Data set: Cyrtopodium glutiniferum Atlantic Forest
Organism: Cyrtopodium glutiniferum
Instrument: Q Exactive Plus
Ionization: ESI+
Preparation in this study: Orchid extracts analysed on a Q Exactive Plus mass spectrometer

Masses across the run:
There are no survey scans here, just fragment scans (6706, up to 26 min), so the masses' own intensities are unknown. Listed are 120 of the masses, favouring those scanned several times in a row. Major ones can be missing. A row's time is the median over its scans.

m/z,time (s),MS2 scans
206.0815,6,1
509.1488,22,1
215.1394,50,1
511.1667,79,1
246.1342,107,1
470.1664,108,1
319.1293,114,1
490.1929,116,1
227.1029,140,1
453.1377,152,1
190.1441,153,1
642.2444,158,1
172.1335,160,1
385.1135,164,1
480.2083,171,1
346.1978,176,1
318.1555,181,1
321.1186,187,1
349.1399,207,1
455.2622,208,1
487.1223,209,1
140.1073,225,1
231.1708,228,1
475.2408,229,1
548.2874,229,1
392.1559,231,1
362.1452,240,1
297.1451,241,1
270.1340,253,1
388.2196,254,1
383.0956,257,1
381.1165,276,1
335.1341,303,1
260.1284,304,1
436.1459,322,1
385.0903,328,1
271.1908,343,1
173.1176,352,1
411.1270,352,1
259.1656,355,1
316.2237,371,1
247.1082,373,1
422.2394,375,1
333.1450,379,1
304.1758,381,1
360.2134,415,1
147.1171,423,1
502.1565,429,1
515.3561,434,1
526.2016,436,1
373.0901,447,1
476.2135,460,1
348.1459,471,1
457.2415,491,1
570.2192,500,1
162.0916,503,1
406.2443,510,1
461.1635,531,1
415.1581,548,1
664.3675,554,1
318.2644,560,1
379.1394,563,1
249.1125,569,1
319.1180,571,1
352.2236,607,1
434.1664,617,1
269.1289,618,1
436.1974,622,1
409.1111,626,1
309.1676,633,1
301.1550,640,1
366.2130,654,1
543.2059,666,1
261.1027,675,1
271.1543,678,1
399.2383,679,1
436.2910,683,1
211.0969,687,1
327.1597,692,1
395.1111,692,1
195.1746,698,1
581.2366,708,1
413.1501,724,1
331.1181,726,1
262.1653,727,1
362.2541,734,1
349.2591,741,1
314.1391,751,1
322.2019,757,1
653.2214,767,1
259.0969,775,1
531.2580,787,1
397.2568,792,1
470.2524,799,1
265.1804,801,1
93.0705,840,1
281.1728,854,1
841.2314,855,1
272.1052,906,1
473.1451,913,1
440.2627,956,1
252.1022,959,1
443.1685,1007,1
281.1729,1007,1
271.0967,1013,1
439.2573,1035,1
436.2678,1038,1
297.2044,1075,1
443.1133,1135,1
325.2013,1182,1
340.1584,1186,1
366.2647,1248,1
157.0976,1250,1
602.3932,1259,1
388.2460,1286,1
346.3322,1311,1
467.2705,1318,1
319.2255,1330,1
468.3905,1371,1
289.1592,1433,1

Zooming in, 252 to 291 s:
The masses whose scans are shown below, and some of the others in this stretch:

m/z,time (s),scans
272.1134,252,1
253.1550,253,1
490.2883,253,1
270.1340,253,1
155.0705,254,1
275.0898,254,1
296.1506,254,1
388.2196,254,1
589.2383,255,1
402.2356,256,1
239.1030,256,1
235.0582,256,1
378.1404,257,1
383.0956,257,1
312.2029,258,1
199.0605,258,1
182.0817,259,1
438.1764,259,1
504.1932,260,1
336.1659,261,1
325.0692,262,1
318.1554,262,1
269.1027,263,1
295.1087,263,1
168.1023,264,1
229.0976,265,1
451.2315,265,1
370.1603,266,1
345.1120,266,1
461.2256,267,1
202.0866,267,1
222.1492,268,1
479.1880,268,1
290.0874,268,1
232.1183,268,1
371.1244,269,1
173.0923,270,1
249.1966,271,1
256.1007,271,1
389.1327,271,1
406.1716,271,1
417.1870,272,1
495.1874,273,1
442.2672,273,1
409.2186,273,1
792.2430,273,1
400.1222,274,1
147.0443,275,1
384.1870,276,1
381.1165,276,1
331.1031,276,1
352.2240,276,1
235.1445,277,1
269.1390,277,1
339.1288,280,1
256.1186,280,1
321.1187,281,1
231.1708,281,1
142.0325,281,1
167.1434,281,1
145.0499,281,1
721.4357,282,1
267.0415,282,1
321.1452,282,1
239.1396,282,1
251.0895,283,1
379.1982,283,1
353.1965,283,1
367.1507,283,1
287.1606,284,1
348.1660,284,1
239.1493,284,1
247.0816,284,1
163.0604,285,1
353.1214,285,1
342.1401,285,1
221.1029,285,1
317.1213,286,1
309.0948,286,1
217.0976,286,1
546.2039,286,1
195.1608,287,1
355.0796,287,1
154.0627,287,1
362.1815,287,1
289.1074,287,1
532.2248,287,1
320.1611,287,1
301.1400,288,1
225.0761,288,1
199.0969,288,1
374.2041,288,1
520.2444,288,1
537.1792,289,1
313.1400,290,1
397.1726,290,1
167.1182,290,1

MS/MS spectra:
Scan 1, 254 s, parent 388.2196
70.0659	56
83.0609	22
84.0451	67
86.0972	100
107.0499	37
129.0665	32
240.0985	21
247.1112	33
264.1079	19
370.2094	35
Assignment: Ion formula probably C16H30N5O6+.
Assigned peaks:
370.2094 = C16H28N5O5+
240.0985 = C10H14N3O4+
129.0665 = C5H9N2O2+
107.0499 = C7H7O+
86.0972 = C5H12N+
84.0451 = C4H6NO+
83.0609 = C4H7N2+
70.0659 = C4H8N+

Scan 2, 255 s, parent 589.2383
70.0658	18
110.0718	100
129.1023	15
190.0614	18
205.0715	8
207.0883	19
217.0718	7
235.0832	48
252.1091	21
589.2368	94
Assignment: Small ions: 110.0718 C5H8N3+, 70.0658 C4H8N+. Possible markers: 110.0718 (histidine immonium), 70.0658 (proline immonium).

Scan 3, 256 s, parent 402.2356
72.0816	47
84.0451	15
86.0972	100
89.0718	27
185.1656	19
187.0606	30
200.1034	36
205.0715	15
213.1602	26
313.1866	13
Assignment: Ion formula probably C17H32N5O6+.
Assigned peaks:
213.1602 = C11H21N2O2+
205.0715 = C8H13O6+
200.1034 = C8H14N3O3+
187.0606 = C8H11O5+
185.1656 = C10H21N2O+
89.0718 = C3H9N2O+
86.0972 = C5H12N+
84.0451 = C4H6NO+
72.0816 = C4H10N+

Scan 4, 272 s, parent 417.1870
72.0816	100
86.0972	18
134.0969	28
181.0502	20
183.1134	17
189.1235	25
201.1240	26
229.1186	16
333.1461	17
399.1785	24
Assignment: Precursor loses H2O to 399.1785. Formula candidates: C18H29N2O9+ 0.68. Top candidate: [M+H]+ of C18H28N2O9. If C18H29N2O9+: fragment formulas: 399.1785 C18H27N2O8+, 333.1461 C17H21N2O5+, 229.1186 C10H17N2O4+, 201.1240 C9H17N2O3+, 189.1235 C8H17N2O3+, 183.1134 C9H15N2O2+, 181.0502 C9H9O4+, 134.0969 C9H12N+, 86.0972 C5H12N+, 72.0816 C4H10N+.

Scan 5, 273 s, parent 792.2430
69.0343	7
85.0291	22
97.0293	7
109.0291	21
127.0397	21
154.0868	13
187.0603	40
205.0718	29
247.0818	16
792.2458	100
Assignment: Small ions: 154.0868 C8H12NO2+, 127.0397 C6H7O3+, 109.0291 C6H5O2+, 97.0293 C5H5O2+, 85.0291 C4H5O2+, 69.0343 C4H5O+.

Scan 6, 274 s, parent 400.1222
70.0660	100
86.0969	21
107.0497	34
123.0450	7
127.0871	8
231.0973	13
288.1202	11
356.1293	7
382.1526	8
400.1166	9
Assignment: Ion formula probably C15H23NNaO10+. Another ion of the same compound would help confirm this.
Assigned peaks:
123.0450 = C7H7O2+
107.0497 = C7H7O+
86.0969 = C5H12N+
70.0660 = C4H8N+

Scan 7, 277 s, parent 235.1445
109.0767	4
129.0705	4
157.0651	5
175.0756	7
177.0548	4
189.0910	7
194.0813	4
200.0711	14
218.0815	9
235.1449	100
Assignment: Small ions: 129.0705 C10H9+, 109.0767 C6H9N2+.

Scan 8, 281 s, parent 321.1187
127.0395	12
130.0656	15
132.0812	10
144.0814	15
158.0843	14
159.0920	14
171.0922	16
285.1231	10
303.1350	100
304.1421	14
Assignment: Ion formula probably C13H21O9+. The call may need more than this one scan. Some main peaks are unassigned, so the spectrum may be mixed.

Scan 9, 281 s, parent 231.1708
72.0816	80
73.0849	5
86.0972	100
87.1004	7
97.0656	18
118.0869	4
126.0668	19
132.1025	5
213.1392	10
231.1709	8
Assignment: Tentatively ValylIsoleucine, CCC(C)C(NC(=O)C(N)C(C)C)C(=O)O or a related isomer (C11H22N2O3, [M+H]+).
Assigned peaks:
231.1709 = C11H23N2O3+ precursor
132.1025 = C6H14NO2+
118.0869 = C5H12NO2+
97.0656 = C6H9O+
86.0972 = C5H12N+
72.0816 = C4H10N+

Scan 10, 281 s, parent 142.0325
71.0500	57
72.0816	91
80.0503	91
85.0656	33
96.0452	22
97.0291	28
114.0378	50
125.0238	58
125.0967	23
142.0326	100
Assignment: Ion formula C6H8NOS+; adduct and structure open.

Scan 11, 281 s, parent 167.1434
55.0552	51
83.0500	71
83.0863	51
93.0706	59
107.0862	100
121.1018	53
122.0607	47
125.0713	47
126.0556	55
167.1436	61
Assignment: C11H19O+; most likely C11H18O as [M+H]+. No structure assigned.
Assigned peaks:
167.1436 = C11H19O+ precursor
121.1018 = C9H13+
107.0862 = C8H11+
93.0706 = C7H9+
83.0863 = C6H11+
83.0500 = C5H7O+
55.0552 = C4H7+

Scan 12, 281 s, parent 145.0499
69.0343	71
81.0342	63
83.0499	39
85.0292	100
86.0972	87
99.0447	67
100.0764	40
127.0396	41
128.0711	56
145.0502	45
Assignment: Precursor loses H2O to 127.0396, CH2O2 to 99.0447, C2H4O2 to 85.0292, CH2O2 + H2O to 81.0342. Small ions: 127.0396 C6H7O3+, 99.0447 C5H7O2+, 85.0292 C4H5O2+, 83.0499 C5H7O+, 81.0342 C5H5O+, 69.0343 C4H5O+.

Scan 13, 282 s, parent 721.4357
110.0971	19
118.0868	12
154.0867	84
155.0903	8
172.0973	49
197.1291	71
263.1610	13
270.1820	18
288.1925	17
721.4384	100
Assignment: Small ions: 172.0973 C8H14NO3+, 154.0867 C8H12NO2+, 118.0868 C5H12NO2+, 110.0971 C7H12N+.

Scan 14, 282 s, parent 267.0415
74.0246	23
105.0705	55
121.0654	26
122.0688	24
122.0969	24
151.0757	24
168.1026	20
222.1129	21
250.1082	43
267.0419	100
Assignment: C9H12N2NaO4S+; most likely C9H12N2O4S as [M+Na]+. No structure assigned. Another ion of the same compound would help confirm this.
Assigned peaks:
267.0419 = C9H12N2NaO4S+ precursor
122.0969 = C8H12N+
121.0654 = C8H9O+
105.0705 = C8H9+
74.0246 = C2H4NO2+

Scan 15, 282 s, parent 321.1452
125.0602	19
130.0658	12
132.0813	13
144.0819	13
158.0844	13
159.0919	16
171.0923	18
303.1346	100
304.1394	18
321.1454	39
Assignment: C16H21N2O5+; most likely C16H20N2O5 as [M+H]+. No structure assigned. This scan alone may not settle the call.
Assigned peaks:
321.1454 = C16H21N2O5+ precursor
303.1346 = C16H19N2O4+
171.0923 = C11H11N2+
159.0919 = C10H11N2+
158.0844 = C10H10N2+•
144.0819 = C10H10N+
132.0813 = C9H10N+
130.0658 = C9H8N+
125.0602 = C7H9O2+

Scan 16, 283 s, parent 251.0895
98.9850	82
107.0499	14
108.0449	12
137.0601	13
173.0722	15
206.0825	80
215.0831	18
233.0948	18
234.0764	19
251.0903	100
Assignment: Ion formula probably C11H16NaO5+. Another ion of the same compound would help confirm this.

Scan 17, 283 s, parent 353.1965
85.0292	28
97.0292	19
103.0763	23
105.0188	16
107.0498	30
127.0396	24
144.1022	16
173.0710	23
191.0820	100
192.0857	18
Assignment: Small ions: 144.1022 C7H14NO2+, 127.0396 C6H7O3+, 107.0498 C7H7O+, 105.0188 C3H5O4+, 103.0763 C5H11O2+, 97.0292 C5H5O2+, 85.0292 C4H5O2+.

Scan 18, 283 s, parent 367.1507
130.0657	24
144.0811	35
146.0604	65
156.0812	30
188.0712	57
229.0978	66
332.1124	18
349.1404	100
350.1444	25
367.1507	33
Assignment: [M+H]+ of C17H22N2O7; best candidate, uncertain: 1-beta-D-Glucopyranosyl-L-tryptophan, NC(Cc1cn(C2OC(CO)C(O)C(O)C2O)c2ccccc12)C(=O)O.
Structure candidates for C17H22N2O7 [M+H]+, most likely first:
1-beta-D-Glucopyranosyl-L-tryptophan, NC(Cc1cn(C2OC(CO)C(O)C(O)C2O)c2ccccc12)C(=O)O 57%
Tryptophan 2-C-mannoside, NC(Cc1c(C2OC(CO)C(O)C(O)C2O)[nH]c2ccccc12)C(=O)O 9%
not listed 34%
Assigned peaks:
367.1507 = C17H23N2O7+ precursor
349.1404 = C17H21N2O6+
229.0978 = C13H13N2O2+
188.0712 = C11H10NO2+
156.0812 = C11H10N+
146.0604 = C9H8NO+
144.0811 = C10H10N+
130.0657 = C9H8N+

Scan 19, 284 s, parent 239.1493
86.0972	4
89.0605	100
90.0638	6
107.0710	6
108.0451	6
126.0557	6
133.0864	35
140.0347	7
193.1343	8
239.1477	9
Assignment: [M+H]+ of C10H22O6; best candidate, uncertain: pentaethylene glycol, OCCOCCOCCOCCOCCO.
Structure candidates for C10H22O6 [M+H]+, most likely first:
pentaethylene glycol, OCCOCCOCCOCCOCCO 52%
not listed 48%
Assigned peaks:
239.1477 = C10H23O6+ precursor
133.0864 = C6H13O3+
107.0710 = C4H11O3+
89.0605 = C4H9O2+

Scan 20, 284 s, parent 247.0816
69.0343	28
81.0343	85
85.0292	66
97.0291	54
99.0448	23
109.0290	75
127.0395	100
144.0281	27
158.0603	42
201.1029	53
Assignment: Precursor loses C6H10O5 to 85.0292. Small ions: 127.0395 C6H7O3+, 109.0290 C6H5O2+, 99.0448 C5H7O2+, 97.0291 C5H5O2+, 85.0292 C4H5O2+, 81.0343 C5H5O+, 69.0343 C4H5O+.

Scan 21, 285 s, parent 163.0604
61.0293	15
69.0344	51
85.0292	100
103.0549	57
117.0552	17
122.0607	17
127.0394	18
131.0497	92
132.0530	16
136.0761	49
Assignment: Ion formula C6H11O5+; adduct and structure open.

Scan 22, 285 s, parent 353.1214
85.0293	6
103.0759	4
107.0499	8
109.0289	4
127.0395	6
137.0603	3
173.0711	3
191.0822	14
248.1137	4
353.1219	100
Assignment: Small ions: 127.0395 C6H7O3+, 109.0289 C6H5O2+, 107.0499 C7H7O+, 103.0759 C5H11O2+, 85.0293 C4H5O2+.

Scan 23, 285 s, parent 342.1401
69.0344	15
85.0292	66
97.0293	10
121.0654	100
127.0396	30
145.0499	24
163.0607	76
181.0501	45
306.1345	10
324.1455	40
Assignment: Ion formula probably C12H24NO10+.
Assigned peaks:
181.0501 = C9H9O4+
163.0607 = C6H11O5+
145.0499 = C6H9O4+
127.0396 = C6H7O3+
121.0654 = C8H9O+
97.0293 = C5H5O2+
85.0292 = C4H5O2+
69.0344 = C4H5O+

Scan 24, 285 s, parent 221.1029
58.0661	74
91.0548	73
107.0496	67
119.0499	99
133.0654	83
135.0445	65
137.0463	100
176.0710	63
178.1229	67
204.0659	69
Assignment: Small ions: 137.0463 C5H5N4O+.

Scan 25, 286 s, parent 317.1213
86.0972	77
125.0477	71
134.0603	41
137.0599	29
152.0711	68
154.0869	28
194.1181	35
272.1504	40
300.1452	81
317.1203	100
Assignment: Small ions: 154.0869 C8H12NO2+, 152.0711 C8H10NO2+, 134.0603 C8H8NO+, 86.0972 C5H12N+. Possible markers: 86.0972 (leucine or isoleucine immonium).

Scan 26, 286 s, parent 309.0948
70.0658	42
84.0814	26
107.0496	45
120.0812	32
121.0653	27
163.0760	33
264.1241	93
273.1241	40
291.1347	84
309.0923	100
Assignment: Small ions: 121.0653 C8H9O+, 120.0812 C8H10N+, 107.0496 C7H7O+, 84.0814 C5H10N+, 70.0658 C4H8N+. Possible markers: 120.0812 (phenylalanine immonium), 84.0814 (lysine or pipecolate immonium), 70.0658 (proline immonium).

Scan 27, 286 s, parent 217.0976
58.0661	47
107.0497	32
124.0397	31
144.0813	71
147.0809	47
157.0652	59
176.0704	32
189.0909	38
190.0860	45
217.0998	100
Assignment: Small ions: 157.0652 C11H9O+, 147.0809 C10H11O+, 144.0813 C10H10N+, 124.0397 C6H6NO2+, 107.0497 C7H7O+.

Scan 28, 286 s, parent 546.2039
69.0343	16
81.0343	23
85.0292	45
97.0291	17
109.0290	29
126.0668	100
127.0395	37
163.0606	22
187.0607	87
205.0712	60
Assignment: C20H36NO16+; most likely C20H32O16 as [M+NH4]+. No structure assigned.
Assigned peaks:
205.0712 = C8H13O6+
187.0607 = C8H11O5+
163.0606 = C6H11O5+
127.0395 = C6H7O3+
109.0290 = C6H5O2+
97.0291 = C5H5O2+
85.0292 = C4H5O2+
81.0343 = C5H5O+
69.0343 = C4H5O+

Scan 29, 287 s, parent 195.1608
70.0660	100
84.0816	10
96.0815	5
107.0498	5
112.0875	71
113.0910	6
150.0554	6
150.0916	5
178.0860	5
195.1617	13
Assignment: Ion formula probably C10H19N4+.
Assigned peaks:
195.1617 = C10H19N4+ precursor
112.0875 = C5H10N3+
96.0815 = C6H10N+
84.0816 = C5H10N+
70.0660 = C4H8N+

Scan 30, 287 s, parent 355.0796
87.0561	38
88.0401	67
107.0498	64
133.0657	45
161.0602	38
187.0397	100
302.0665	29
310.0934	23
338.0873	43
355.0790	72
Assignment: Small ions: 107.0498 C7H7O+, 88.0401 C3H6NO2+, 87.0561 C3H7N2O+.

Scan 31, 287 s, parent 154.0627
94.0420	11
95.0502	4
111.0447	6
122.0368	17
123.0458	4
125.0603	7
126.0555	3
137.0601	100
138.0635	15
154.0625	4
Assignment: Precursor loses CH4O to 122.0368, C2H4O2 to 94.0420. Small ions: 125.0603 C7H9O2+, 111.0447 C6H7O2+.

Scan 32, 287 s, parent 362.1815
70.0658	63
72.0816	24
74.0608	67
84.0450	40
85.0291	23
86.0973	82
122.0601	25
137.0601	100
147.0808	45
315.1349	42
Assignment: Ion formula probably C16H28NO8+.
Assigned peaks:
147.0808 = C10H11O+
137.0601 = C8H9O2+
122.0601 = C7H8NO+
86.0973 = C5H12N+
85.0291 = C4H5O2+
84.0450 = C4H6NO+
74.0608 = C3H8NO+
72.0816 = C4H10N+
70.0658 = C4H8N+

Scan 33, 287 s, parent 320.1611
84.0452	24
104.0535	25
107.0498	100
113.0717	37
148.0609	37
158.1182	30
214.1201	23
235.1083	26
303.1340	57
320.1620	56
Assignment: Ion formula probably C16H22N3O4+. The call may need more than this one scan.
Structure candidates for C16H21N3O4 [M+H]+, most likely first:
Gly-Phe-Pro, NCC(=O)NC(Cc1ccccc1)C(=O)N1CCCC1C(=O)O 7%
Gly-Pro-Phe, NCC(=O)N1CCCC1C(=O)NC(Cc1ccccc1)C(=O)O 3%
not listed 90%
Assigned peaks:
320.1620 = C16H22N3O4+ precursor
235.1083 = C12H15N2O3+
214.1201 = C9H16N3O3+
158.1182 = C8H16NO2+
148.0609 = C5H10NO4+
113.0717 = C5H9N2O+
107.0498 = C7H7O+
84.0452 = C4H6NO+

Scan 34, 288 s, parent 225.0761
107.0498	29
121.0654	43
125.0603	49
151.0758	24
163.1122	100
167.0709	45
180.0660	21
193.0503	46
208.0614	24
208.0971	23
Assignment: C11H13O5+; most likely C11H12O5 as [M+H]+. No structure assigned.
Assigned peaks:
193.0503 = C10H9O4+
167.0709 = C9H11O3+
151.0758 = C9H11O2+
125.0603 = C7H9O2+
121.0654 = C8H9O+
107.0498 = C7H7O+

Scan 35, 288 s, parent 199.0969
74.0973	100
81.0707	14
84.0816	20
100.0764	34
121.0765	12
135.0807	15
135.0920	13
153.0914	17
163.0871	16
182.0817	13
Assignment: Precursor loses CH2O2 to 153.0914, CH2O2 + H2O to 135.0807. Small ions: 135.0920 C8H11N2+, 135.0807 C9H11O+, 121.0765 C7H9N2+, 81.0707 C6H9+.

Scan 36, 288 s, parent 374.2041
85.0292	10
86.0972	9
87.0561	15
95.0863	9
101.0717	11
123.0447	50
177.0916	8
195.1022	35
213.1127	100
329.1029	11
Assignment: Small ions: 123.0447 C7H7O2+, 101.0717 C4H9N2O+, 95.0863 C7H11+, 87.0561 C3H7N2O+, 86.0972 C5H12N+, 85.0292 C4H5O2+.

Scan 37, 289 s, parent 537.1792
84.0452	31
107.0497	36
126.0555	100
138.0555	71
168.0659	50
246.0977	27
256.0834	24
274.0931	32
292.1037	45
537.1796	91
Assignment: Small ions: 168.0659 C8H10NO3+, 138.0555 C7H8NO2+, 126.0555 C6H8NO2+, 107.0497 C7H7O+, 84.0452 C4H6NO+. Possible markers: 84.0452 (glutamate or glutamine fragment).

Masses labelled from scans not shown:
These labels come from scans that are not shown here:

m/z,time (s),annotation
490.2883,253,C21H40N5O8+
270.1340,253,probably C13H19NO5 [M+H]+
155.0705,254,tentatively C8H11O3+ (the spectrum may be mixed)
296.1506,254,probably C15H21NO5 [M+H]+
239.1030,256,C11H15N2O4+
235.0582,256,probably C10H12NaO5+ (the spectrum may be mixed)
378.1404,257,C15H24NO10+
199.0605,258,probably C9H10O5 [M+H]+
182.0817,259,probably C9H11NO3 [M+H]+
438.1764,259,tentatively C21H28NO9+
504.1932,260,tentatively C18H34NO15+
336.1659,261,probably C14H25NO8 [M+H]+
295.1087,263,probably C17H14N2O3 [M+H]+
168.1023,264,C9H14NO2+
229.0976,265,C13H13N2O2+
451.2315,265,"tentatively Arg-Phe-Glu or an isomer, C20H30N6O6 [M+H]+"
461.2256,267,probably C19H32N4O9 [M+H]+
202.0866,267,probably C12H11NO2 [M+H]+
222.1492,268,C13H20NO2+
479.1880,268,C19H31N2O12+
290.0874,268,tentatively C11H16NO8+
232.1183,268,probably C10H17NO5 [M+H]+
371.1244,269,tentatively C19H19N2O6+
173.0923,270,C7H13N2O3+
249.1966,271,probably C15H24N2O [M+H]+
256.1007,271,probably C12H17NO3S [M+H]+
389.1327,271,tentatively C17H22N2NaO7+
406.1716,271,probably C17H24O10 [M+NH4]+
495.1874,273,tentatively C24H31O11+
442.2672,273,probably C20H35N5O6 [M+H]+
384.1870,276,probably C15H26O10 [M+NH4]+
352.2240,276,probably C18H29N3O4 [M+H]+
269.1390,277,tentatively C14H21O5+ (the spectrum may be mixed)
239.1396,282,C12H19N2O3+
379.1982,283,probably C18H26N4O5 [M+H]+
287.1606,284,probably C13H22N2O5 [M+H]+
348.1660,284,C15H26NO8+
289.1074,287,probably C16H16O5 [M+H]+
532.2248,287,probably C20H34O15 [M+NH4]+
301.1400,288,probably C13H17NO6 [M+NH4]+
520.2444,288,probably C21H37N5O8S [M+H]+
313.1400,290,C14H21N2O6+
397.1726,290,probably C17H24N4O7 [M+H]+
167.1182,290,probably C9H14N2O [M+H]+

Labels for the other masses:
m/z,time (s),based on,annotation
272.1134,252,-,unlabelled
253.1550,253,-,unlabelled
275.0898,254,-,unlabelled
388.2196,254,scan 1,tentatively C16H30N5O6+
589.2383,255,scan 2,unlabelled
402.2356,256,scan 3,tentatively C17H32N5O6+
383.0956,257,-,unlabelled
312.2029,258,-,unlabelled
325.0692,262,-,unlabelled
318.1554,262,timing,probably [M+H-H2O]+ of the molecule that gives 336.1659 (C14H25NO8)
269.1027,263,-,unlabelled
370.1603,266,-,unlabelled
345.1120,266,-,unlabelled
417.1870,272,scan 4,unlabelled
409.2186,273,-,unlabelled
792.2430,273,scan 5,unlabelled
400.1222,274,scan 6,tentatively C15H23NNaO10+
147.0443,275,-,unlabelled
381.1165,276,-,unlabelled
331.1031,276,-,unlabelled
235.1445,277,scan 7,unlabelled
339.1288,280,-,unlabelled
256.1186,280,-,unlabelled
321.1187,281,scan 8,tentatively C13H21O9+ (the spectrum may be mixed)
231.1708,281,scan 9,"tentatively ValylIsoleucine or an isomer, C11H22N2O3 [M+H]+"
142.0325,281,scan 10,probably C6H8NOS+
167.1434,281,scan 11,probably C11H18O [M+H]+
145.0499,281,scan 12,unlabelled
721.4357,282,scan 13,unlabelled
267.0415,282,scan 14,probably C9H12N2O4S [M+Na]+
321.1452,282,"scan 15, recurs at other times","probably C16H20N2O5 [M+H]+ (perhaps background, or a peak's tail)"
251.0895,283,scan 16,tentatively C11H16NaO5+
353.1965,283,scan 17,unlabelled
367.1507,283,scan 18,"tentatively 1-beta-D-Glucopyranosyl-L-tryptophan, C17H22N2O7 [M+H]+"
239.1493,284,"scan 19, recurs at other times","tentatively pentaethylene glycol, C10H22O6 [M+H]+, usually a lab contaminant (perhaps background, or a peak's tail)"
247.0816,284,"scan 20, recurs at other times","unlabelled (perhaps background, or a peak's tail)"
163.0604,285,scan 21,probably C6H11O5+
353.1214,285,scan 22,unlabelled
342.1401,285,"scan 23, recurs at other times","tentatively C12H24NO10+ (perhaps background, or a peak's tail)"
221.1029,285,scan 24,unlabelled
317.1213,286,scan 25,unlabelled
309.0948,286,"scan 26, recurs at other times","unlabelled (perhaps background, or a peak's tail)"
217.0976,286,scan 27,unlabelled
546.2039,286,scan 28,probably C20H32O16 [M+NH4]+
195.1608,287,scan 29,tentatively C10H19N4+
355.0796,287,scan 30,unlabelled
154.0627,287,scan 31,unlabelled
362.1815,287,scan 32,tentatively C16H28NO8+
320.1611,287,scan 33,tentatively C16H22N3O4+
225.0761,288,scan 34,probably C11H12O5 [M+H]+
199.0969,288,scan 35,unlabelled
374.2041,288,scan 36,unlabelled
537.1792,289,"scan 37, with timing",probably [M+Na]+ of the molecule that gives 532.2248 (C20H34O15)

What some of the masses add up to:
- At 261 s, 2 masses probably come from one molecule, C14H25NO8: 336.1659 [M+H]+ and 318.1554 [M+H-H2O]+.
- At 287 s, 2 masses probably come from one molecule, C20H34O15: 532.2248 [M+NH4]+ and 537.1792 [M+Na]+.